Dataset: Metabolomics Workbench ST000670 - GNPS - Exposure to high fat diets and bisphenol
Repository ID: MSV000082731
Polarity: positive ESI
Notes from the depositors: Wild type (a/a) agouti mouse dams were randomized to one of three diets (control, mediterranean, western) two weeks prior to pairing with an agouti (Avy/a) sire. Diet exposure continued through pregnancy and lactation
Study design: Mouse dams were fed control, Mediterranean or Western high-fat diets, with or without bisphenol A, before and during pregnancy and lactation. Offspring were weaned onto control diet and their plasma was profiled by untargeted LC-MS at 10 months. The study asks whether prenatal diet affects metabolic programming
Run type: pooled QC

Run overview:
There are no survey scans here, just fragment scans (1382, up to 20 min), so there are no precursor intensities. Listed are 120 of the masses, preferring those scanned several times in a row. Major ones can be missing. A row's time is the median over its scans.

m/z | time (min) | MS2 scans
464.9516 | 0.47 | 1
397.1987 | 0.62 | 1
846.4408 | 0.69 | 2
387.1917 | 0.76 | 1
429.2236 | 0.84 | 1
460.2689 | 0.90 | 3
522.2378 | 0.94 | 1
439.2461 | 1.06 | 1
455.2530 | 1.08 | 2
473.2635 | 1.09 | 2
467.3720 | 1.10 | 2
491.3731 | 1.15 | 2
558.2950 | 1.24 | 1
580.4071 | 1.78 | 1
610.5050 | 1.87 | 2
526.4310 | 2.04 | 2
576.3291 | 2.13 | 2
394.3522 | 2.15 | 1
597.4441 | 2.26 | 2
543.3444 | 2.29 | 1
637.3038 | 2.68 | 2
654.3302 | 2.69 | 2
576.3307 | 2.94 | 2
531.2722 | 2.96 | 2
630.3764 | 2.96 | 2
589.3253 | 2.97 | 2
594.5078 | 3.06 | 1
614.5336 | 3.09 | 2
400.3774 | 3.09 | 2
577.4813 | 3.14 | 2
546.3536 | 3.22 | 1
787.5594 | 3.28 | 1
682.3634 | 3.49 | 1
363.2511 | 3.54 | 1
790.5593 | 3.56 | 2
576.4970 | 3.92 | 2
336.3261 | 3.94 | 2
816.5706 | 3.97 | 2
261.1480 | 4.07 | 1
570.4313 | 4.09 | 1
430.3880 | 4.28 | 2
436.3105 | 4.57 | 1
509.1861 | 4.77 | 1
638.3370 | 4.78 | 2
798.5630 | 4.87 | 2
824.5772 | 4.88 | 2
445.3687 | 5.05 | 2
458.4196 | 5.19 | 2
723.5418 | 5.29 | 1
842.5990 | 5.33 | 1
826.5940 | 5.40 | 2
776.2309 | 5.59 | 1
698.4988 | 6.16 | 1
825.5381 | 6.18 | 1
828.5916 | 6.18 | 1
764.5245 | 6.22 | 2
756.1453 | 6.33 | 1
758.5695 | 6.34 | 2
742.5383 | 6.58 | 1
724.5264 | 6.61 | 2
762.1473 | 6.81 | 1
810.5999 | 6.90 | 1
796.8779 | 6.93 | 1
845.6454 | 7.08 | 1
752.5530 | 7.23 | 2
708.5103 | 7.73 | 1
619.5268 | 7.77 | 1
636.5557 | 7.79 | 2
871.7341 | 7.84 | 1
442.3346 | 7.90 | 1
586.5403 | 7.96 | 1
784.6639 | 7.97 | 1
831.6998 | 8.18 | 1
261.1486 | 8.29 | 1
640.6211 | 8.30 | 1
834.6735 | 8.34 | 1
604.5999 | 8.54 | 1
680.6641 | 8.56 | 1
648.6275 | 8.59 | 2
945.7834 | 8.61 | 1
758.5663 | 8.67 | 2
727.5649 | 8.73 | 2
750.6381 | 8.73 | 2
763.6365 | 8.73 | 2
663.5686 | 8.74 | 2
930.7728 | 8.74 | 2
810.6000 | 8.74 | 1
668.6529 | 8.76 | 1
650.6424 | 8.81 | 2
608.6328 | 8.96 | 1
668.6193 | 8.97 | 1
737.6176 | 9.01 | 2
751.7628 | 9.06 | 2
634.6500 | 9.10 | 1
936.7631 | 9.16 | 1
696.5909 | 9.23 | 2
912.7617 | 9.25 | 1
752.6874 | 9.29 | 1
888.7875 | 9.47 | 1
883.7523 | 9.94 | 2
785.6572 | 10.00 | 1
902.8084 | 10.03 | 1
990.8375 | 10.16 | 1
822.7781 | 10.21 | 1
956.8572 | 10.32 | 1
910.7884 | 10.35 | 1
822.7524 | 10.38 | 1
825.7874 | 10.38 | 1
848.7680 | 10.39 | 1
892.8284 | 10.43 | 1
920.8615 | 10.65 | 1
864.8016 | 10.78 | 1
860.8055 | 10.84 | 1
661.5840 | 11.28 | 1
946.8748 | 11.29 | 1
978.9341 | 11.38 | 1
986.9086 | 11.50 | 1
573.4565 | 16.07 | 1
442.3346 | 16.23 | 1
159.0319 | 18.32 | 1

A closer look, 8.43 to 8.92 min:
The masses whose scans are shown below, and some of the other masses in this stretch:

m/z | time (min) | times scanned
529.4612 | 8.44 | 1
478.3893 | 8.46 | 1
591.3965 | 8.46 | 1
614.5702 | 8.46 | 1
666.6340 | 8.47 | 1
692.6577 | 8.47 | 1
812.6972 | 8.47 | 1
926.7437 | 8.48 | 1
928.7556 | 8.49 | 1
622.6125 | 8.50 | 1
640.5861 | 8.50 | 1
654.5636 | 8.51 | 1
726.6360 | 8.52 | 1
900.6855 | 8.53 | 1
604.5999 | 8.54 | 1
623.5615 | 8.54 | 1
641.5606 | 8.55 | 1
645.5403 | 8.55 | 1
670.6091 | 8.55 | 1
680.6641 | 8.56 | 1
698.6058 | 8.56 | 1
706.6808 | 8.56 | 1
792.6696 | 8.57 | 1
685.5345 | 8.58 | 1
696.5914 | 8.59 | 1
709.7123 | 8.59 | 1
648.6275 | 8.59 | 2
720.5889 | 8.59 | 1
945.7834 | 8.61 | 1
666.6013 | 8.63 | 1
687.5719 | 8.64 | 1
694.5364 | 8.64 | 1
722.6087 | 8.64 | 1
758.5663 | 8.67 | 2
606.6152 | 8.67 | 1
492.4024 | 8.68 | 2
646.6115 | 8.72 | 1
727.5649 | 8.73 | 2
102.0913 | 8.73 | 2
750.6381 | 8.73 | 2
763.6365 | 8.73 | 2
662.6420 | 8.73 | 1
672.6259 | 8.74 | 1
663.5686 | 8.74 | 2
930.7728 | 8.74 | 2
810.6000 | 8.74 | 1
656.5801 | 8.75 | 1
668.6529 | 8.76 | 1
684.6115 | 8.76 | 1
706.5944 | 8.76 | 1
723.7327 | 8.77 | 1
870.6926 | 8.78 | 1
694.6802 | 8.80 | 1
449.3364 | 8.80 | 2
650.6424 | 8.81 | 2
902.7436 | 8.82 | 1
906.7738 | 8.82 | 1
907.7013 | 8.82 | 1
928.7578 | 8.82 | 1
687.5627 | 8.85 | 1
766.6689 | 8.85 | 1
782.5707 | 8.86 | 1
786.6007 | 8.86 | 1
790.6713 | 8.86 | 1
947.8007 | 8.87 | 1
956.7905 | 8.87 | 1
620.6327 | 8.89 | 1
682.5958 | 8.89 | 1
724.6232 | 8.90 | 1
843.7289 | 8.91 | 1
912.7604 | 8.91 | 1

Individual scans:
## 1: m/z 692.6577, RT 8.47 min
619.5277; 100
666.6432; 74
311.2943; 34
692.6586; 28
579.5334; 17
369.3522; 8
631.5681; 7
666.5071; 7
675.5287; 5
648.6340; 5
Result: Likely inorganic or metal-containing ion.

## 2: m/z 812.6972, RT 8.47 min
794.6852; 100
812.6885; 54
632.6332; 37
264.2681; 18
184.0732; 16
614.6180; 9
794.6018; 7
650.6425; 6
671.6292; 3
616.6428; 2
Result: Losses from the precursor: H2O to 794.6852, C6H12O6 to 632.6332. Formula: undetermined. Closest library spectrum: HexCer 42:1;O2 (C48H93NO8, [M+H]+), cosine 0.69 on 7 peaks; too weak to name it.

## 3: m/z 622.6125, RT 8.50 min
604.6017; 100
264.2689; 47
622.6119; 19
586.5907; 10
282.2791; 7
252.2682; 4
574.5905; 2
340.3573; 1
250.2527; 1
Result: Fragments are those of a ceramide. Mass fits Cer 18:1;O2/22:0, C40H79NO3, as [M+H]+. Double-bond positions are not determined.

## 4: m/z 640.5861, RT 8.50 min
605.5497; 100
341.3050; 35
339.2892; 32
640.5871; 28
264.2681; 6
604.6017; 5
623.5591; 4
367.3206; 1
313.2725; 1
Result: Assigned ions: 623.5591 C39H75O5+, 605.5497 C39H73O4+, 341.3050 C21H41O3+, 339.2892 C21H39O3+, 264.2681 C18H34N+. Fragments are those of a diacylglycerol. Mass fits DG 18:0_18:1, C39H74O5, as [M+NH4]+.

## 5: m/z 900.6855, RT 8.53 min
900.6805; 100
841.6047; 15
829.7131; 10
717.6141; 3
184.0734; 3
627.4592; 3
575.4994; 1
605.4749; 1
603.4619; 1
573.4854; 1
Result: Tentatively the lipid PC O-44:5 (C52H96NO7P, [M+Na]+). Another ion of the same compound would help confirm this.

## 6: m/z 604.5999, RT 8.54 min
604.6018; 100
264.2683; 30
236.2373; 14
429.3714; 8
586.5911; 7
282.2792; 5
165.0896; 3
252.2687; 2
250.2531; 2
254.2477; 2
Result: Comes out with scan 3, and the two masses fit one molecule, C40H79NO3, as [M+H]+ there and [M+H-H2O]+ here. So this ion is probably C40H78NO2+.

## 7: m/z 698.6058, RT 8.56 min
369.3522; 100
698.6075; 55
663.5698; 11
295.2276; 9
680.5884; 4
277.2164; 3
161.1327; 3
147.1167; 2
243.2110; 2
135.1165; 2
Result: Likely formula C45H76O4 ([M+NH4]+, ion C45H80NO4+).

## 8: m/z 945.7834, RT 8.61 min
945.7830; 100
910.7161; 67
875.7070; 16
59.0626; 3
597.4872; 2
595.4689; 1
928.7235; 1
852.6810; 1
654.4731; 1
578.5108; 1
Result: Ion formula probably C57H105N2O8+. Another ion of the same compound would help confirm this.

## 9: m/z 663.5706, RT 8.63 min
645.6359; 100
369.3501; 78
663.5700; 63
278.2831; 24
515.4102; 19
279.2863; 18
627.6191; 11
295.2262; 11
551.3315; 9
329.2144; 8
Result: Ion formula probably C45H75O3+. This scan alone may not settle the call.

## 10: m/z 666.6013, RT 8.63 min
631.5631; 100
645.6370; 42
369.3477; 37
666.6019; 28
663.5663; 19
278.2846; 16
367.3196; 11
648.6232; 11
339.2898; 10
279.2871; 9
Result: Assigned ions: 631.5631 C41H75O4+, 367.3196 C23H43O3+, 278.2846 C19H36N+. Likely formula C41H76O5 ([M+NH4]+, ion C41H80NO5+).

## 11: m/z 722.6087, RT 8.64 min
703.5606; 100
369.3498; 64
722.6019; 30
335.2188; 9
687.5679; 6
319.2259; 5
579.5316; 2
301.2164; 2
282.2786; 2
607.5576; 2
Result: Assigned product ions: 687.5679 C47H75O3+, 369.3498 C27H45+. The ion is C47H80NO4+. Much of the strong signal is not assigned to this ion.

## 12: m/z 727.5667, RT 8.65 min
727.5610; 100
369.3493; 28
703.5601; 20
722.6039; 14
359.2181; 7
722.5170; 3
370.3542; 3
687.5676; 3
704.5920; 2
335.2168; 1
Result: Ion formula probably C47H76NaO4+. Another ion of the same compound would help confirm this.

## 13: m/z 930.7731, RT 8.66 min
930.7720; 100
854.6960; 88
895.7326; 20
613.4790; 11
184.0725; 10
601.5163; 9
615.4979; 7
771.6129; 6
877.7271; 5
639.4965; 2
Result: Likely formula C57H100O8 ([M+NH4]+, ion C57H104NO8+). This scan alone may not settle the call.

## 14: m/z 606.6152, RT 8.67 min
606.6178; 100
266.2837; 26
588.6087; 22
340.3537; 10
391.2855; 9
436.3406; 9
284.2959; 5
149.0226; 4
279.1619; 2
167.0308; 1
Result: Ion formula probably C40H80NO2+. Another ion of the same compound would help confirm this.

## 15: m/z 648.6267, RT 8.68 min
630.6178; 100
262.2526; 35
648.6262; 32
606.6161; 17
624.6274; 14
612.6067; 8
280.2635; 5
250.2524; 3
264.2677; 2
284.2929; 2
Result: Peaks explained: 630.6178 C42H80NO2+, 606.6161 C40H80NO2+, 262.2526 C18H32N+. The ion is C42H82NO3+.

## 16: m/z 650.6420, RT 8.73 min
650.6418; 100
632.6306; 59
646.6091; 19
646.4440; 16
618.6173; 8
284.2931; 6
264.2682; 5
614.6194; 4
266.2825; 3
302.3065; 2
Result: Assigned product ions: 632.6306 C42H82NO2+, 618.6173 C41H80NO2+. Likely formula C42H83NO3 ([M+H]+, ion C42H84NO3+).

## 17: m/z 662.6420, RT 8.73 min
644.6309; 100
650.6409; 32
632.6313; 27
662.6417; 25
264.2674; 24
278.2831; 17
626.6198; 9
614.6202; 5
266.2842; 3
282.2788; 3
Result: Losses from the precursor: H2O to 644.6309, CH2O to 632.6313. Assigned product ions: 644.6309 C43H82NO2+, 632.6313 C42H82NO2+, 278.2831 C19H36N+, 264.2674 C18H34N+. Likely formula C43H83NO3 ([M+H]+, ion C43H84NO3+).

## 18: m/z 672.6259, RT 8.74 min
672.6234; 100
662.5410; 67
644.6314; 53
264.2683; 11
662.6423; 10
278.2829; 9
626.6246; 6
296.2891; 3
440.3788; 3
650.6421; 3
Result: Elutes with scan 16, and the two masses fit one molecule, C42H83NO3, as [M+H]+ there and [M+Na]+ here. That would make the ion C42H83NNaO3+.

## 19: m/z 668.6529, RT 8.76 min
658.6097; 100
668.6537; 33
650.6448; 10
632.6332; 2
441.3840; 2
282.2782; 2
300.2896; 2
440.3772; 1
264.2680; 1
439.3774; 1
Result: Losses from the precursor: H2O to 650.6448. The ion is C42H86NO4+. This scan alone may not settle the call. Much of the strong signal is not assigned to this ion.

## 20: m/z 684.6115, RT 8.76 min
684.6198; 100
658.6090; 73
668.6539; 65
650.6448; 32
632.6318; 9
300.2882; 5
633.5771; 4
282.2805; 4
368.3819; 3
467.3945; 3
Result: Likely inorganic or metal-containing ion.

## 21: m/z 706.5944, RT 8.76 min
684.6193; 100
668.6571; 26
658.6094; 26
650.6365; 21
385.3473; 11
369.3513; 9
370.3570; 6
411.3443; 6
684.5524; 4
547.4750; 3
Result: Ion formula probably C43H80NO6+. This scan alone may not settle the call.

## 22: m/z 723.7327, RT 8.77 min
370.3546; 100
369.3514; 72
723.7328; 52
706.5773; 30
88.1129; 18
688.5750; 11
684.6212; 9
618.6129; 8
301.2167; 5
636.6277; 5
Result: Ranked ion formulas (unconfirmed): C46H95N2O3+, score 0.65. Top candidate: [M+H]+ of C46H94N2O3. Assuming C46H95N2O3+: assigned product ions: 636.6277 C41H82NO3+, 369.3514 C27H45+, 88.1129 C5H14N+. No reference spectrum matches.

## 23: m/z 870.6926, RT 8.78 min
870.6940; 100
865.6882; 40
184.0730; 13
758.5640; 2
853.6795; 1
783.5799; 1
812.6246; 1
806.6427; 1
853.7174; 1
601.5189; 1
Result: Ion formula probably C50H97NO8P+.

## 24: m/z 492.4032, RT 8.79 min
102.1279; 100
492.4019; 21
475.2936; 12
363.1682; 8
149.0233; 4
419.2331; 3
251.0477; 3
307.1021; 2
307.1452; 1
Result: Ion formula probably C30H54NO4+. This scan alone may not settle the call.

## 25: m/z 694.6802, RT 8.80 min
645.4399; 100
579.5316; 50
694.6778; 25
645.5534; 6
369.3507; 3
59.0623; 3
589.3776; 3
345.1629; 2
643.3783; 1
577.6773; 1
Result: Likely inorganic or metal-containing ion. This scan alone may not settle the call.

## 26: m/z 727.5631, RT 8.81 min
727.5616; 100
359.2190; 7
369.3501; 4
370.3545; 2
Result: Ion formula probably C47H76NaO4+.

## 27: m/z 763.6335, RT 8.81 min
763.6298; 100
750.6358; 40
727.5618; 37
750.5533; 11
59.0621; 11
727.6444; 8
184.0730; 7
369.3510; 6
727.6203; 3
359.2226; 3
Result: Ion formula probably C49H83N2O4+. Another ion of the same compound would help confirm this.

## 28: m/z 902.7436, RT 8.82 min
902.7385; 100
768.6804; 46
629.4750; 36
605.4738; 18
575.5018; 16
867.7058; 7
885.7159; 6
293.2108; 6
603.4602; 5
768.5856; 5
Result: Losses from the precursor: NH3 to 885.7159, H2O + NH3 to 867.7058. Assigned product ions: 629.4750 C39H65O6+, 575.5018 C37H67O4+. Ion formula probably C55H100NO8+.

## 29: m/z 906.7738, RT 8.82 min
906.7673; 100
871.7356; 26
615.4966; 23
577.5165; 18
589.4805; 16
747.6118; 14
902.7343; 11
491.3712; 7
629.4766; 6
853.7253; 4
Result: Losses from the precursor: H2O + NH3 to 871.7356. Formula: undetermined. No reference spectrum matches.

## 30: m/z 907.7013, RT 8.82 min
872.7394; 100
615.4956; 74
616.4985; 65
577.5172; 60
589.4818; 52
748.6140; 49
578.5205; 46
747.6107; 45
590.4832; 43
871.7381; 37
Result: The ion is C55H96NaO8+. Another ion of the same compound would help confirm this.

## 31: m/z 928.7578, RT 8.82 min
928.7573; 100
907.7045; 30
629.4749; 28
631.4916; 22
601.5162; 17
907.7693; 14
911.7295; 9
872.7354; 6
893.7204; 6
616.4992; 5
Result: Losses from the precursor: NH3 to 911.7295, H2O + NH3 to 893.7204. The ion is C55H103NNaO8+. Another ion of the same compound would help confirm this.

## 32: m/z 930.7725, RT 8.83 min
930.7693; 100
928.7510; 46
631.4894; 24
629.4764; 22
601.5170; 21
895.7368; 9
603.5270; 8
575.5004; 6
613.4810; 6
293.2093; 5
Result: Losses from the precursor: H2O + NH3 to 895.7368. Assigned ions: 895.7368 C57H99O7+, 631.4894 C39H67O6+, 629.4764 C39H65O6+, 601.5170 C39H69O4+. The ion is C57H104NO8+. Likely class: Glycerolipids.

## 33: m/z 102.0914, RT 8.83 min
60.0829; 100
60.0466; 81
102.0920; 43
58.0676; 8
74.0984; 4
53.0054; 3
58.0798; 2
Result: Ion formula probably C5H12NO+.

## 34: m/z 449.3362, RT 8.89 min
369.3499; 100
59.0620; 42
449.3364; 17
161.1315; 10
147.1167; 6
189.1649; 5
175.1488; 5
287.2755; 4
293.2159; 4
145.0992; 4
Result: Low-mass fragments fit 161.1315 C12H17+, 147.1167 C11H15+. Formula: undetermined. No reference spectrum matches.

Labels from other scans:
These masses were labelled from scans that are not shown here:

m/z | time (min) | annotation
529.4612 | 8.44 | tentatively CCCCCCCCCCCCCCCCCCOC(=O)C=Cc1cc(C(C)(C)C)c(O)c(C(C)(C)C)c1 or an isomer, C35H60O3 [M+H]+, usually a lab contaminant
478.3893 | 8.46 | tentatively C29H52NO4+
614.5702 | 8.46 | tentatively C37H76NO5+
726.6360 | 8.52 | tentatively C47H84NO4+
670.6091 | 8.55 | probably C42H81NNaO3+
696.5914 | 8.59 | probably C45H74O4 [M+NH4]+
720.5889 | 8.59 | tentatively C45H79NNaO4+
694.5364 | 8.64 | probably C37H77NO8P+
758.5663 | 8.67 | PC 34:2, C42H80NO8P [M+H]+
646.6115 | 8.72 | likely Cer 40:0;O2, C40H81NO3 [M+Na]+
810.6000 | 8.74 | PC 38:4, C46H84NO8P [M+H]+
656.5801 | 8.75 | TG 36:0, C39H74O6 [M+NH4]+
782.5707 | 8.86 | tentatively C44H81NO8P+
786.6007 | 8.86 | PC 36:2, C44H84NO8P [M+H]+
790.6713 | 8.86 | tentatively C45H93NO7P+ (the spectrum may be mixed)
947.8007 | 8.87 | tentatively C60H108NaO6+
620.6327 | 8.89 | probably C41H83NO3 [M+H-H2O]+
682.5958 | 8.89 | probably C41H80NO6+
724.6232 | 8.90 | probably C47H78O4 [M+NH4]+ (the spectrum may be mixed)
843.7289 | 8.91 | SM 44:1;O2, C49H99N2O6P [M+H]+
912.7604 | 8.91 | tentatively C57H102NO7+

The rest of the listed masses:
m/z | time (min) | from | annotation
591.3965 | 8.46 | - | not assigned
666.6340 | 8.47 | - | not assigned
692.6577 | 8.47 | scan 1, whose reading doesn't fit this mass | not assigned
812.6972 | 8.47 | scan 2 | not assigned
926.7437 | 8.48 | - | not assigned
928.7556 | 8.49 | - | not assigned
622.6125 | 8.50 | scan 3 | Cer 18:1;O2/22:0, C40H79NO3 [M+H]+
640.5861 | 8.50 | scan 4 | DG 18:0_18:1, C39H74O5 [M+NH4]+
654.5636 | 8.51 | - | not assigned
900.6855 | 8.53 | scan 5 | tentatively PC O-44:5, C52H96NO7P [M+Na]+
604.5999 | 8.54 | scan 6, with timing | probably [M+H-H2O]+ of the molecule that gives 622.6125 (Cer 18:1;O2/22:0)
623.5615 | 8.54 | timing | probably [M+H]+ of the molecule that gives 640.5861 (DG 18:0_18:1)
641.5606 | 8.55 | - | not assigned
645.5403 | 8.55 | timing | probably [M+Na]+ of the molecule that gives 640.5861 (DG 18:0_18:1)
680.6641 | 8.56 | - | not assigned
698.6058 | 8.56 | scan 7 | probably C45H76O4 [M+NH4]+
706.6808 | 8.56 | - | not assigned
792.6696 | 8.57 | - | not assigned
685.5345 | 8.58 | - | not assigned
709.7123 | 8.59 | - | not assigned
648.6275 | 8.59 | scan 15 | C42H82NO3+
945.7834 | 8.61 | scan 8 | tentatively C57H105N2O8+
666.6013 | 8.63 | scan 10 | probably C41H76O5 [M+NH4]+
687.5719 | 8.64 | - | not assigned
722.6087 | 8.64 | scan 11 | probably C47H80NO4+ (the spectrum may be mixed)
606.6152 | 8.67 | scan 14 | tentatively C40H80NO2+
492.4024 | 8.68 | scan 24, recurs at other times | tentatively C30H54NO4+ (perhaps background, or a peak's tail)
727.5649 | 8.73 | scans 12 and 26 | tentatively C47H76NaO4+
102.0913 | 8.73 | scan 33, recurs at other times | tentatively C5H12NO+ (perhaps background, or a peak's tail)
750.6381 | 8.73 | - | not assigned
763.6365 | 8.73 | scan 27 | tentatively C49H83N2O4+
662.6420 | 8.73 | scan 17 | probably C43H83NO3 [M+H]+
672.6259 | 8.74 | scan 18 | probably C42H83NNaO3+
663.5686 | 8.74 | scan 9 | tentatively C45H75O3+
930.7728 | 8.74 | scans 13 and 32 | probably C57H100O8 [M+NH4]+
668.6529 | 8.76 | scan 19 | probably C42H86NO4+ (the spectrum may be mixed)
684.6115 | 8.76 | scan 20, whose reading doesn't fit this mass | not assigned
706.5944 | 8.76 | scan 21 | tentatively C43H80NO6+
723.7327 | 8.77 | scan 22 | not assigned
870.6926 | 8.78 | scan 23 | tentatively C50H97NO8P+
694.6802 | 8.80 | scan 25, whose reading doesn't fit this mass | not assigned
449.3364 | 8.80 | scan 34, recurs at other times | not assigned (perhaps background, or a peak's tail)
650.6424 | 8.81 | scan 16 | probably C42H83NO3 [M+H]+
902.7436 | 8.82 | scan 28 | tentatively C55H100NO8+
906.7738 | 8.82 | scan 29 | not assigned
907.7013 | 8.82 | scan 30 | probably C55H96NaO8+
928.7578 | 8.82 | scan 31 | probably C55H103NNaO8+
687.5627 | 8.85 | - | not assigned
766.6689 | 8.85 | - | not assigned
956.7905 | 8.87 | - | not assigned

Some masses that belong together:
- At 8.50 min, 2 masses probably come from one molecule, Cer 18:1;O2/22:0 (C40H79NO3): 622.6125 [M+H]+ and 604.5999 [M+H-H2O]+.
- At 8.50 min, 3 masses probably come from one molecule, DG 18:0_18:1 (C39H74O5): 640.5861 [M+NH4]+, 623.5615 [M+H]+ and 645.5403 [M+Na]+.